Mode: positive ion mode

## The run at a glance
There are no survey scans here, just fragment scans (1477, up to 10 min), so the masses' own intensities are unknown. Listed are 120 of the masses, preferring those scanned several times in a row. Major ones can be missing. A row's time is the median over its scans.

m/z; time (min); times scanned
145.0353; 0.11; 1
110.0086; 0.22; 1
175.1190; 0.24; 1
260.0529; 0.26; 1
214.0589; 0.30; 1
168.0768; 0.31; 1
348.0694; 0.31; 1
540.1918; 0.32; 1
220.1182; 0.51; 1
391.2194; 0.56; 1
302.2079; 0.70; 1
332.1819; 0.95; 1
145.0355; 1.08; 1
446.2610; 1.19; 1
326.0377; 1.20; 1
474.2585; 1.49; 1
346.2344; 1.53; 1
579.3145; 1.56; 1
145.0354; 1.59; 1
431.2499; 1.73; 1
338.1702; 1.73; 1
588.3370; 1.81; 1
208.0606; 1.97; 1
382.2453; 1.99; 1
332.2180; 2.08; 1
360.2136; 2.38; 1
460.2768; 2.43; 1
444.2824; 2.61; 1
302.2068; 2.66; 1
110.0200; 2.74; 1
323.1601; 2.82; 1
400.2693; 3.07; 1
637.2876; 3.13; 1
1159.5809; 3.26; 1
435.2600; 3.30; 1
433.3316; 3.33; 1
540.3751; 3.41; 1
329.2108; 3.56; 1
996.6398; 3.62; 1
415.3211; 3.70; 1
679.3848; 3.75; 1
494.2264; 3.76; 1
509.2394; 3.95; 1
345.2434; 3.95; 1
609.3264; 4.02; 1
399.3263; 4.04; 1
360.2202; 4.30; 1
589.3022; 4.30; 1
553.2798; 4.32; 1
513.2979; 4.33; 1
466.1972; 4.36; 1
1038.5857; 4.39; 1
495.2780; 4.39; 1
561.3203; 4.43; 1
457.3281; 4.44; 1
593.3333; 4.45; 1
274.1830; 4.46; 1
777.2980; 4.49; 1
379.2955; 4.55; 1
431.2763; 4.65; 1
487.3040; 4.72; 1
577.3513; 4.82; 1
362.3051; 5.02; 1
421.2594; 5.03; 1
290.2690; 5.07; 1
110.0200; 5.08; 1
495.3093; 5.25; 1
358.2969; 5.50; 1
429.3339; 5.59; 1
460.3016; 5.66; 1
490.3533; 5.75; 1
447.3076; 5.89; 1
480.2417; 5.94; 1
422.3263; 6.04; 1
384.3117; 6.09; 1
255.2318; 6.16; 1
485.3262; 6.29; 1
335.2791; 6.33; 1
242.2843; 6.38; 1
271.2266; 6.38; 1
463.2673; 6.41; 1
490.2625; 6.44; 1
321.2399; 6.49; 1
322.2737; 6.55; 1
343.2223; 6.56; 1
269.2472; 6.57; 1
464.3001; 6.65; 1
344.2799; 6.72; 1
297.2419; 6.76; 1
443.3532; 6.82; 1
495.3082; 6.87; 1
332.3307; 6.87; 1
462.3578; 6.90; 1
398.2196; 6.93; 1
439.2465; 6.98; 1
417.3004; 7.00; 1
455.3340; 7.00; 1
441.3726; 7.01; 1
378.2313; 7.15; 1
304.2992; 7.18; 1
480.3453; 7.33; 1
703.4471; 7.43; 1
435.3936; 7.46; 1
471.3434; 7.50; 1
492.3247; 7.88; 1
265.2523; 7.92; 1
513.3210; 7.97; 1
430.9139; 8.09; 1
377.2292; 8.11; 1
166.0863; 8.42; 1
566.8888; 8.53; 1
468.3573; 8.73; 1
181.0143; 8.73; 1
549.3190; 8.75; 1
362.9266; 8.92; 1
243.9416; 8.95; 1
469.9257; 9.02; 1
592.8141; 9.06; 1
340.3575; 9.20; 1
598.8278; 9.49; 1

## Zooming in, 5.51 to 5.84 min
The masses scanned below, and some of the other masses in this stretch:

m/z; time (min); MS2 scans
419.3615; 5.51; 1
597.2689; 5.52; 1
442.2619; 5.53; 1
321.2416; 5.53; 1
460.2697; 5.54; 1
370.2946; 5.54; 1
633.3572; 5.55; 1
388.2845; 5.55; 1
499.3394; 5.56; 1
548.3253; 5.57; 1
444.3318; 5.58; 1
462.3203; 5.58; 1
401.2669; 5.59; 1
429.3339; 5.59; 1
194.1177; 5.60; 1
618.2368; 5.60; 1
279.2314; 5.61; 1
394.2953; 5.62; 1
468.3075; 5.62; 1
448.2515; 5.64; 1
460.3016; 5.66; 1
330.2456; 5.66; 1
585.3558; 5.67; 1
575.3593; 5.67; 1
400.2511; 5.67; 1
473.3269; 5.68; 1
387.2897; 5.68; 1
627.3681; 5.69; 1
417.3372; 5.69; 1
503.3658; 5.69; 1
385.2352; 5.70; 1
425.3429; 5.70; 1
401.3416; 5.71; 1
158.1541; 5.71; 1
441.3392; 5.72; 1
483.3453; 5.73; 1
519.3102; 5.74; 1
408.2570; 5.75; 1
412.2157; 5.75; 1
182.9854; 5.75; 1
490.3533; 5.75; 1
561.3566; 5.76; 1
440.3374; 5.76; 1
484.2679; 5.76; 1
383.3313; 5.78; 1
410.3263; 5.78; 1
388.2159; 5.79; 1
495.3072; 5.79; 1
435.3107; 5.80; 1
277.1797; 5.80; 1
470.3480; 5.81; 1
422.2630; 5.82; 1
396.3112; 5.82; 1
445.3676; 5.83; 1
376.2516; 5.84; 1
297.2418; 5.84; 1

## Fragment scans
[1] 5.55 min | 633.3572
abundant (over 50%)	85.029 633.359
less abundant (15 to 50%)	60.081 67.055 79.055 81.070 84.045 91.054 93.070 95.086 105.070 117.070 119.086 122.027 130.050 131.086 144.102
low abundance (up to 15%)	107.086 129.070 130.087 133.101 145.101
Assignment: By mass alone: 145.101 C11H13+, 133.101 C10H13+, 131.086 C10H11+, 130.087 C6H12NO2+, 130.050 C5H8NO3+, 129.070 C10H9+, 119.086 C9H11+, 117.070 C9H9+, 107.086 C8H11+, 105.070 C8H9+, 95.086 C7H11+, 93.070 C7H9+, 91.054 C7H7+, 85.029 C4H5O2+, 84.045 C4H6NO+, 81.070 C6H9+, 79.055 C6H7+, 67.055 C5H7+, 60.081 C3H10N+. Often a marker: 91.054 (benzyl or tropylium), 85.029 (the acylcarnitine marker), 84.045 (glutamate or glutamine fragment); isomers are possible. No confident formula. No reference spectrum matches.

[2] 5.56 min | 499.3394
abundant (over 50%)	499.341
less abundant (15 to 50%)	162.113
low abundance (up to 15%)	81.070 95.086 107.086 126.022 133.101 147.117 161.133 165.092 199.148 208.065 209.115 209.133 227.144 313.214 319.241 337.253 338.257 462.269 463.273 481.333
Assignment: Likely formula C29H48O5 ([M+Na]+, ion C29H48NaO5+).

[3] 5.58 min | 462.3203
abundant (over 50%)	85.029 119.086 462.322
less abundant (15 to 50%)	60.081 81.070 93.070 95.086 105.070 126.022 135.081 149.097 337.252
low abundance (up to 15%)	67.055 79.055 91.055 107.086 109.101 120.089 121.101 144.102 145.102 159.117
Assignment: A weak lead: CAR 20:5;O, C27H43NO5, [M+H]+.
Peaks:
  60.081 C3H10N+
  67.055 C5H7+
  79.055 C6H7+
  81.070 C6H9+
  85.029 C4H5O2+
  91.055 C7H7+
  93.070 C7H9+
  95.086 C7H11+
  105.070 C8H9+
  107.086 C8H11+
  109.101 C8H13+
  119.086 C9H11+
  121.101 C9H13+
  135.081 C9H11O+
  144.102 C7H14NO2+
  145.102 C11H13+
  149.097 C10H13O+
  159.117 C12H15+
  337.252 C24H33O+
  462.322 precursor

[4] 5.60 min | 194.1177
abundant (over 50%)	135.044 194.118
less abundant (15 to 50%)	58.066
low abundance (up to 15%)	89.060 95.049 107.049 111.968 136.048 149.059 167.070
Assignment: [M]+ of C11H16NO2; best candidate, uncertain: (4-carboxyphenyl)methyl-trimethylazanium, C[N+](C)(C)Cc1ccc(C(=O)O)cc1.
Peaks:
  58.066 C3H8N+
  95.049 C6H7O+ loss of C5H9NO
  135.044 C8H7O2+ loss of C3H9N
  194.118 precursor
Possible structures for C11H16NO2 [M]+ (probability):
  58% (4-carboxyphenyl)methyl-trimethylazanium, C[N+](C)(C)Cc1ccc(C(=O)O)cc1
  6% (3-carboxyphenyl)methyl-trimethylazanium, C[N+](C)(C)Cc1cccc(C(=O)O)c1
  36% none of these

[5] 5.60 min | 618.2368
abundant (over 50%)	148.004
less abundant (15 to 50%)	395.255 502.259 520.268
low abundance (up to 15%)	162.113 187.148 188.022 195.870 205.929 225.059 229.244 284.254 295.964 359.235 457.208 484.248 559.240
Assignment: Tentatively 3-Sulfocholyltaurine, CC(CCC(=O)NCCS(=O)(=O)O)C1CCC2C3C(O)CC4CC(OS(=O)(=O)O)CCC4(C)C3CC(O)C12C or a related isomer (C26H45NO10S2, [M+Na]+). Likely class: Steroids and steroid derivatives.
Peaks:
  162.113 C7H16NO3+
  559.240 C25H44NaO8S2+ loss of CHNO2
Possible structures for C26H45NO10S2 [M+Na]+ (probability):
  14% 3-Sulfocholyltaurine, CC(CCC(=O)NCCS(=O)(=O)O)C1CCC2C3C(O)CC4CC(OS(=O)(=O)O)CCC4(C)C3CC(O)C12C
  9% CC(CCC(=O)NCCS(=O)(=O)O)C1CCC2C3C(OS(=O)(=O)O)CC4CC(O)CCC4(C)C3CC(O)C12C
  7% CC(CCC(=O)NCCS(=O)(=O)O)C1CCC2C3C(OS(=O)(=O)O)C(O)C4CC(O)CCC4(C)C3CCC12C
  70% none of these

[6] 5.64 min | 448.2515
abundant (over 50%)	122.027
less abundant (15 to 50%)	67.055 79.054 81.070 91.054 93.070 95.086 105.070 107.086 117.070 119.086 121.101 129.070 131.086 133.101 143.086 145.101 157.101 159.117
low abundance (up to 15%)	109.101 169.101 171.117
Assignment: Best ion formula, uncertain: C25H38NO4S+.
Peaks:
  67.055 C5H7+
  79.054 C6H7+
  81.070 C6H9+
  91.054 C7H7+
  93.070 C7H9+
  95.086 C7H11+
  105.070 C8H9+
  107.086 C8H11+
  109.101 C8H13+
  117.070 C9H9+
  119.086 C9H11+
  121.101 C9H13+
  122.027 C3H8NO2S+
  129.070 C10H9+
  131.086 C10H11+
  133.101 C10H13+
  143.086 C11H11+
  145.101 C11H13+
  157.101 C12H13+
  159.117 C12H15+
  169.101 C13H13+
  171.117 C13H15+

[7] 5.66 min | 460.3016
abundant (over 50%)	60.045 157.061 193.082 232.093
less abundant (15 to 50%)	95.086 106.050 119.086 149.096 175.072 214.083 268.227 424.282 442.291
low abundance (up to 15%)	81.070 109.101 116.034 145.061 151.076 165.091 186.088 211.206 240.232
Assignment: Tentatively CCCCCCCCCCCCCC(=O)NCC(=O)NC(CO)C(=O)NC(CO)C(=O)O or a related isomer (C22H41N3O7, [M+H]+). Likely class: Polypeptides.
Peaks:
  60.045 C2H6NO+
  81.070 C6H9+
  95.086 C7H11+
  106.050 C3H8NO3+
  109.101 C8H13+
  116.034 C4H6NO3+
  119.086 C9H11+
  145.061 C5H9N2O3+
  149.096 C10H13O+
  151.076 C9H11O2+
  157.061 C6H9N2O3+
  165.091 C10H13O2+
  175.072 C6H11N2O4+
  186.088 C7H12N3O3+
  193.082 C6H13N2O5+
  211.206 C14H27O+
  214.083 C8H12N3O4+
  232.093 C8H14N3O5+
  240.232 C15H30NO+
  268.227 C16H30NO2+
  424.282 C22H38N3O5+ loss of 2 H2O
  442.291 C22H40N3O6+ loss of H2O

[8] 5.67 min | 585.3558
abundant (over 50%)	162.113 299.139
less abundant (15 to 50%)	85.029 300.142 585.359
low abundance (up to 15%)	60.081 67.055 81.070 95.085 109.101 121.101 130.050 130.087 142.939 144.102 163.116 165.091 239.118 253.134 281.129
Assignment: By mass alone: 130.050 C5H8NO3+, 85.029 C4H5O2+, 60.081 C3H10N+. Often a marker: 85.029 (the acylcarnitine marker); isomers are possible. No confident formula. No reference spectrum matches.

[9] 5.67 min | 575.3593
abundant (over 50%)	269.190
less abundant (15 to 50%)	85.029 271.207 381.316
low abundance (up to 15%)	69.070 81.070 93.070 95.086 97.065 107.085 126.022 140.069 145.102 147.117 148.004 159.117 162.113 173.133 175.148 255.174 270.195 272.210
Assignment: Best ion formula, uncertain: C33H51O8+. A better scan would help confirm this.
Peaks:
  81.070 C6H9+
  85.029 C4H5O2+
  93.070 C7H9+
  95.086 C7H11+
  97.065 C6H9O+
  145.102 C11H13+
  147.117 C11H15+
  159.117 C12H15+
  175.148 C13H19+
  255.174 C18H23O+
  269.190 C19H25O+
  271.207 C19H27O+
  381.316 C27H41O+

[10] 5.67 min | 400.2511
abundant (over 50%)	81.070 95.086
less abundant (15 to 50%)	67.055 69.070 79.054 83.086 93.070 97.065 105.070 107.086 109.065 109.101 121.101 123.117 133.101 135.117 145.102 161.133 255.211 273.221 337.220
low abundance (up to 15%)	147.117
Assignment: Likely formula C21H37NO4S ([M+H]+, ion C21H38NO4S+).
Peaks:
  67.055 C5H7+
  69.070 C5H9+
  79.054 C6H7+
  81.070 C6H9+
  83.086 C6H11+
  93.070 C7H9+
  95.086 C7H11+
  97.065 C6H9O+
  105.070 C8H9+
  107.086 C8H11+
  109.065 C7H9O+
  109.101 C8H13+
  121.101 C9H13+
  123.117 C9H15+
  133.101 C10H13+
  135.117 C10H15+
  145.102 C11H13+
  147.117 C11H15+
  161.133 C12H17+
  255.211 C19H27+
  273.221 C19H29O+
  337.220 C20H33O2S+ loss of CH5NO2

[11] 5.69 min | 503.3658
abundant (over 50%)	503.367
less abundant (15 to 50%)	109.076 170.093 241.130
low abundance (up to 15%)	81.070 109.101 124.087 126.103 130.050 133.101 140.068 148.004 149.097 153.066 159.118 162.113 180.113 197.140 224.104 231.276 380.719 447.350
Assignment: By mass alone: 162.113 C7H16NO3+, 159.118 C12H15+, 133.101 C10H13+, 130.050 C5H8NO3+, 109.101 C8H13+, 109.076 C6H9N2+, 81.070 C6H9+. No confident formula. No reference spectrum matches.

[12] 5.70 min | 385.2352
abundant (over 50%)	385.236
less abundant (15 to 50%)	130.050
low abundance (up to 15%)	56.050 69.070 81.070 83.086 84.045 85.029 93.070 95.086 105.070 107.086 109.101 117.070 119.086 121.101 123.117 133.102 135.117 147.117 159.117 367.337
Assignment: Composition C22H34NaO4+; not identified further. This ion alone may not settle the call.

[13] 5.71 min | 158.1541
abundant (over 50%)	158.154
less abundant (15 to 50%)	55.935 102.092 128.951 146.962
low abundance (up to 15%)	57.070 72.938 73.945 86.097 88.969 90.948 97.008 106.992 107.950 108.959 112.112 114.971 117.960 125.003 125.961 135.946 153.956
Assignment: Likely formula C9H19NO ([M+H]+, ion C9H20NO+).

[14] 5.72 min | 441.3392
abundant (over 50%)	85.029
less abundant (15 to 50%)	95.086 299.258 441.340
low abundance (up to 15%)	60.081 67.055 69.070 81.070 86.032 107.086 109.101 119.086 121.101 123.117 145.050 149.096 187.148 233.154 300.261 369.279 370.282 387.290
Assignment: Best ion formula, uncertain: C29H45O3+. A better scan would help confirm this.
Peaks:
  67.055 C5H7+
  69.070 C5H9+
  81.070 C6H9+
  85.029 C4H5O2+
  95.086 C7H11+
  107.086 C8H11+
  109.101 C8H13+
  119.086 C9H11+
  121.101 C9H13+
  123.117 C9H15+
  149.096 C10H13O+
  187.148 C14H19+
  233.154 C15H21O2+
  299.258 C18H35O3+
  369.279 C25H37O2+ loss of C4H8O
  387.290 C25H39O3+ loss of C4H6
  441.340 precursor
Possible structures for C29H44O3 [M+H]+ (probability):
  10% Akebonic Acid, C=C1CCC2(C(=O)O)CCC3(C)C(=CCC4C5(C)CCC(O)C(C)(C)C5CCC43C)C2C1
  90% none of these

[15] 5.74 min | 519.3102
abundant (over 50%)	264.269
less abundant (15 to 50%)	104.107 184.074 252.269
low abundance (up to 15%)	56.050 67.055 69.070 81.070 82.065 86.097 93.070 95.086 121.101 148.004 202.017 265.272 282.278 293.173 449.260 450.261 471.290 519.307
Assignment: Best ion formula, uncertain: C25H47N2O7S+. The call may need more than this one scan.
Peaks:
  67.055 C5H7+
  81.070 C6H9+
  82.065 C5H8N+
  86.097 C5H12N+
  93.070 C7H9+
  95.086 C7H11+
  104.107 C5H14NO+
  121.101 C9H13+
  202.017 C7H8NO4S+
  252.269 C17H34N+
  264.269 C18H34N+
  282.278 C18H36NO+
  471.290 C24H43N2O5S+ loss of CH4O2
  519.307 precursor
Possible structures for C25H43NO7S [M+NH4]+ (probability):
  26% CC(CC(=O)NCCS(=O)(=O)O)C1CCC2C3C(O)CC4CC(O)CCC4(C)C3CC(O)C12C
  4% CC12CCC(O)CC1CC(O)C1C2CC(O)C2(C)C(CCCC(=O)NCCS(=O)(=O)O)CCC12
  70% none of these

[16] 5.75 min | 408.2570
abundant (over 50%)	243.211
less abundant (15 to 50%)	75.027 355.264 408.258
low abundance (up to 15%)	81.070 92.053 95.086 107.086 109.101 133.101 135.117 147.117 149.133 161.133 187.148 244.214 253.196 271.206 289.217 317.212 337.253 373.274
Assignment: Best ion formula, uncertain: C23H38NO3S+.
Peaks:
  75.027 C3H7S+
  81.070 C6H9+
  92.053 C3H10NS+
  95.086 C7H11+
  107.086 C8H11+
  135.117 C10H15+
  147.117 C11H15+
  149.133 C11H17+
  161.133 C12H17+
  187.148 C14H19+
  243.211 C18H27+
  271.206 C19H27O+
  289.217 C19H29O2+
  317.212 C20H29O3+ loss of C3H9NS
  408.258 precursor
Possible structures for C23H37NO3S [M+H]+ (probability):
  11% CSCCNC(=O)C1CC23CCC4C(C)(C(=O)O)CCCC4(C)C2CCC1C3 (in silico)
  89% none of these

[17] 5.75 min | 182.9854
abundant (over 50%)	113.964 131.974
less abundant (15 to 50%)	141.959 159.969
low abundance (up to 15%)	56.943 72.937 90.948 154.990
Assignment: Likely inorganic or metal-containing ion.

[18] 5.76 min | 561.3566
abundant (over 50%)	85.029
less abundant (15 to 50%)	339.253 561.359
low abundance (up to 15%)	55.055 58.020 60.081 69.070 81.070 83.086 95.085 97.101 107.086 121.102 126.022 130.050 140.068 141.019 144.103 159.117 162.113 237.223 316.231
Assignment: By mass alone: 162.113 C7H16NO3+, 159.117 C12H15+, 144.103 C7H14NO2+, 130.050 C5H8NO3+, 121.102 C9H13+, 97.101 C7H13+, 95.085 C7H11+, 85.029 C4H5O2+, 83.086 C6H11+, 81.070 C6H9+, 60.081 C3H10N+. Often a marker: 85.029 (the acylcarnitine marker); isomers are possible. No confident formula. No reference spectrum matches.

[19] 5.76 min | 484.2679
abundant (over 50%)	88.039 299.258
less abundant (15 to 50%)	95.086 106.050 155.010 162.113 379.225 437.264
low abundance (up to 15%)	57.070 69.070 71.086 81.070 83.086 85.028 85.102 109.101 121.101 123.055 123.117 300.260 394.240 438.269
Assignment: Probably LPS 15:0, C21H42NO9P, as [M+H]+.
Peaks:
  57.070 C4H9+
  69.070 C5H9+
  71.086 C5H11+
  81.070 C6H9+
  83.086 C6H11+
  85.028 C4H5O2+
  88.039 C3H6NO2+
  95.086 C7H11+
  106.050 C3H8NO3+
  109.101 C8H13+
  121.101 C9H13+
  123.117 C9H15+
  155.010 C3H8O5P+
  162.113 C7H16NO3+
  299.258 C18H35O3+
  379.225 C18H36O6P+

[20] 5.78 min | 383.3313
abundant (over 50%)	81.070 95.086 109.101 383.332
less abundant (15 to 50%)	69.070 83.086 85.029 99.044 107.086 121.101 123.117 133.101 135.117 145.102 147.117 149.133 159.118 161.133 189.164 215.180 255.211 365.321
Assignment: Composition C27H43O+; not identified further. Likely class: Steroids and steroid derivatives.
Peaks:
  69.070 C5H9+
  81.070 C6H9+
  83.086 C6H11+
  95.086 C7H11+
  107.086 C8H11+
  109.101 C8H13+
  121.101 C9H13+
  123.117 C9H15+
  133.101 C10H13+
  135.117 C10H15+
  145.102 C11H13+
  147.117 C11H15+
  149.133 C11H17+
  159.118 C12H15+
  161.133 C12H17+
  189.164 C14H21+
  215.180 C16H23+
  255.211 C19H27+
  365.321 C27H41+ loss of H2O
  383.332 precursor
Possible structures (probability):
  9% 24-oxocholesterol (LMST01010133), CC(C)C(=O)CCC(C)C1CCC2C3CC=C4CC(O)CCC4(C)C3CCC12C as [M+H-H2O]+
  8% Cholesta-5,20,24-trien-3-ol, (3.beta.)-, C=C(CCC=C(C)C)C1CCC2C3CC=C4CC(O)CCC4(C)C3CCC12C as [M+H]+
  4% 24S,25-dihydroxycholesterol, CC(CCC(O)C(C)(C)O)C1CCC2C3CC=C4CC(O)CCC4(C)C3CCC12C as [M+H-2H2O]+
  79% none of these

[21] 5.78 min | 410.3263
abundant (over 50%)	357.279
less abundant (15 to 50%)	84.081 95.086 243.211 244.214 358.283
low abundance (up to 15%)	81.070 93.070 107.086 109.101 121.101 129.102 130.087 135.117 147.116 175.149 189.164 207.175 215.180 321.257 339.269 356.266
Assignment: Composition C24H44NO4+; not identified further. Likely class: Steroids and steroid derivatives.
Peaks:
  81.070 C6H9+
  93.070 C7H9+
  95.086 C7H11+
  107.086 C8H11+
  109.101 C8H13+
  121.101 C9H13+
  135.117 C10H15+
  147.116 C11H15+
  175.149 C13H19+
  189.164 C14H21+
  207.175 C14H23O+
  215.180 C16H23+
  321.257 C24H33+
  339.269 C24H35O+
  357.279 C24H37O2+ loss of 2 H2O + NH3

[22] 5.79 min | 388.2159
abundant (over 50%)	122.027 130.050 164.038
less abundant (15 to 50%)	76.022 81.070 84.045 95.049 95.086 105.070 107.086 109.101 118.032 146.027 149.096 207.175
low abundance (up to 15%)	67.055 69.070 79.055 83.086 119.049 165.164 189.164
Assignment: Likely formula C19H33NO5S ([M+H]+, ion C19H34NO5S+). Likely class: Carboxylic acids and derivatives.
Peaks:
  67.055 C5H7+
  69.070 C5H9+
  76.022 C2H6NS+
  79.055 C6H7+
  81.070 C6H9+
  83.086 C6H11+
  84.045 C4H6NO+
  95.049 C6H7O+
  95.086 C7H11+
  105.070 C8H9+
  107.086 C8H11+
  109.101 C8H13+
  118.032 C4H8NOS+
  119.049 C8H7O+
  122.027 C3H8NO2S+
  130.050 C5H8NO3+
  146.027 C5H8NO2S+
  149.096 C10H13O+
  164.038 C5H10NO3S+
  165.164 C12H21+
  189.164 C14H21+
  207.175 C14H23O+
Possible structures for C19H33NO5S [M+H]+ (probability):
  9% CCCCCCCCCC=CC(CC(=O)O)SCC(NC(C)=O)C(=O)O (in silico)
  3% CCCCCCCCCC1CC(SCC(NC(C)=O)C(=O)O)CC(=O)O1 (in silico)
  88% none of these

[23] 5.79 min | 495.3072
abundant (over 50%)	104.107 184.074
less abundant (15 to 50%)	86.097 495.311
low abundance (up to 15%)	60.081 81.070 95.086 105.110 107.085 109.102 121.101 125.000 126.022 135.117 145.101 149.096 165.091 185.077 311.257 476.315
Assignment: By mass alone: 109.102 C8H13+, 104.107 C5H14NO+, 95.086 C7H11+, 86.097 C5H12N+, 81.070 C6H9+, 60.081 C3H10N+. Often a marker: 104.107 (choline); isomers are possible. Formula candidates: C26H43N2O7+, score 0.14. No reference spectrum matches.

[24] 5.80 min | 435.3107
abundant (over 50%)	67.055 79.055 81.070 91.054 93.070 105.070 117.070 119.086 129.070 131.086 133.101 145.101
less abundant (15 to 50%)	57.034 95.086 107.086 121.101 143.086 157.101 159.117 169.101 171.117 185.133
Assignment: Likely formula C26H42O5 ([M+H]+, ion C26H43O5+).
Peaks:
  57.034 C3H5O+
  67.055 C5H7+
  79.055 C6H7+
  81.070 C6H9+
  91.054 C7H7+
  93.070 C7H9+
  95.086 C7H11+
  105.070 C8H9+
  107.086 C8H11+
  117.070 C9H9+
  119.086 C9H11+
  121.101 C9H13+
  129.070 C10H9+
  131.086 C10H11+
  133.101 C10H13+
  143.086 C11H11+
  145.101 C11H13+
  157.101 C12H13+
  159.117 C12H15+
  169.101 C13H13+
  171.117 C13H15+
  185.133 C14H17+

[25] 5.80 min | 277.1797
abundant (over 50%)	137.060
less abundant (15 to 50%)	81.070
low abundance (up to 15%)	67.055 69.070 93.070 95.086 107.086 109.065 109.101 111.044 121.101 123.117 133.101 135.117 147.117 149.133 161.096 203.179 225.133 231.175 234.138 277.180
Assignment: Composition C17H25O3+; not identified further.
Peaks:
  67.055 C5H7+
  69.070 C5H9+
  81.070 C6H9+
  93.070 C7H9+
  95.086 C7H11+
  107.086 C8H11+
  109.065 C7H9O+
  109.101 C8H13+
  111.044 C6H7O2+
  121.101 C9H13+
  123.117 C9H15+
  133.101 C10H13+
  135.117 C10H15+
  137.060 C8H9O2+
  147.117 C11H15+
  149.133 C11H17+
  161.096 C11H13O+
  203.179 C15H23+ loss of C2H2O3
  231.175 C16H23O+ loss of CH2O2
  277.180 precursor

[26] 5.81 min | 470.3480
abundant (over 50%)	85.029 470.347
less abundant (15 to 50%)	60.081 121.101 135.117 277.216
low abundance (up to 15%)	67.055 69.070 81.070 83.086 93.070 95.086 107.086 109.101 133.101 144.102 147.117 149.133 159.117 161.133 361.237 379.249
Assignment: [M+H]+ of CAR 19:2;O2, C26H47NO6 (rule-based lipid annotation). Only the carbons, unsaturation and extra oxygens of the chain are known.
Peaks:
  60.081 C3H10N+
  67.055 C5H7+
  69.070 C5H9+
  81.070 C6H9+
  83.086 C6H11+
  85.029 C4H5O2+
  93.070 C7H9+
  95.086 C7H11+
  107.086 C8H11+
  109.101 C8H13+
  121.101 C9H13+
  133.101 C10H13+
  135.117 C10H15+
  144.102 C7H14NO2+
  147.117 C11H15+
  149.133 C11H17+
  159.117 C12H15+
  161.133 C12H17+
  277.216 C18H29O2+
  470.347 precursor

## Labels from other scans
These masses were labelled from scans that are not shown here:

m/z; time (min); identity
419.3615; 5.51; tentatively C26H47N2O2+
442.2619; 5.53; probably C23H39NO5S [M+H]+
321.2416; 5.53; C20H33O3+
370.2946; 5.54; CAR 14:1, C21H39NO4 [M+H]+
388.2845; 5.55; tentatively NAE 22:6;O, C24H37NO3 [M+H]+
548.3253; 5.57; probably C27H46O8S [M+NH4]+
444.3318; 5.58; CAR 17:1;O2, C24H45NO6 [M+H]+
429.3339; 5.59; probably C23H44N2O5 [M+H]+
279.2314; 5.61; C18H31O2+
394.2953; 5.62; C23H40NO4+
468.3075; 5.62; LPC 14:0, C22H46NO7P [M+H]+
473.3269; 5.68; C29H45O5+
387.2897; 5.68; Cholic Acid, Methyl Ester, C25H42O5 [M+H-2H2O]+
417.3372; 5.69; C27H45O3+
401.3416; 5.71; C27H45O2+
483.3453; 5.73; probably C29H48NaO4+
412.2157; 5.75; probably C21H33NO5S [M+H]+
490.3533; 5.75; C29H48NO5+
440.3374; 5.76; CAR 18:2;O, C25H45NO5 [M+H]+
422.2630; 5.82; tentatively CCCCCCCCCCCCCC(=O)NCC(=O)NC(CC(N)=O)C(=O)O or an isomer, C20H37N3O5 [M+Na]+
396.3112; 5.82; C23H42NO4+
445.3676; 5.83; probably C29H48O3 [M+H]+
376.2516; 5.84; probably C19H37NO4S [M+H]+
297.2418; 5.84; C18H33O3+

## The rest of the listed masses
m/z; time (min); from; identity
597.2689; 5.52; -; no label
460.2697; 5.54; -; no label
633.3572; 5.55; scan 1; no label
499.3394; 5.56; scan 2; probably C29H48O5 [M+Na]+
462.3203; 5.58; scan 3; tentatively CAR 20:5;O, C27H43NO5 [M+H]+
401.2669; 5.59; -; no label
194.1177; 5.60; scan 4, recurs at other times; tentatively (4-carboxyphenyl)methyl-trimethylazanium, C11H16NO2 [M]+, usually a lab contaminant (perhaps background, or a peak's tail)
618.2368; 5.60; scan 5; tentatively 3-Sulfocholyltaurine or an isomer, C26H45NO10S2 [M+Na]+
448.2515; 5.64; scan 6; tentatively C25H38NO4S+
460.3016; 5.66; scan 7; tentatively CCCCCCCCCCCCCC(=O)NCC(=O)NC(CO)C(=O)NC(CO)C(=O)O or an isomer, C22H41N3O7 [M+H]+
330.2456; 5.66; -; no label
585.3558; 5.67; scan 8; no label
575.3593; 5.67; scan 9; tentatively C33H51O8+
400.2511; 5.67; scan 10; probably C21H37NO4S [M+H]+
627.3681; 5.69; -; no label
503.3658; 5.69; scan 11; no label
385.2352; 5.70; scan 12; probably C22H34NaO4+
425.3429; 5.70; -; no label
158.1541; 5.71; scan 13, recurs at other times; probably C9H19NO [M+H]+ (perhaps background, or a peak's tail)
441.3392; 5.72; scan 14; tentatively C29H45O3+
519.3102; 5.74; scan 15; tentatively C25H47N2O7S+
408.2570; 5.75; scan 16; tentatively C23H38NO3S+
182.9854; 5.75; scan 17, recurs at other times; probably an inorganic or metal-containing ion (perhaps background, or a peak's tail)
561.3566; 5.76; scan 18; no label
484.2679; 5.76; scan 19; likely LPS 15:0, C21H42NO9P [M+H]+
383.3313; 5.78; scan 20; C27H43O+
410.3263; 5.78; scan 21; C24H44NO4+
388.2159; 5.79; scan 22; probably C19H33NO5S [M+H]+
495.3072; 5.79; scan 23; no label
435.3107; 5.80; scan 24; probably C26H42O5 [M+H]+
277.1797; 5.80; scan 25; C17H25O3+
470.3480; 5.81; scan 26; CAR 19:2;O2, C26H47NO6 [M+H]+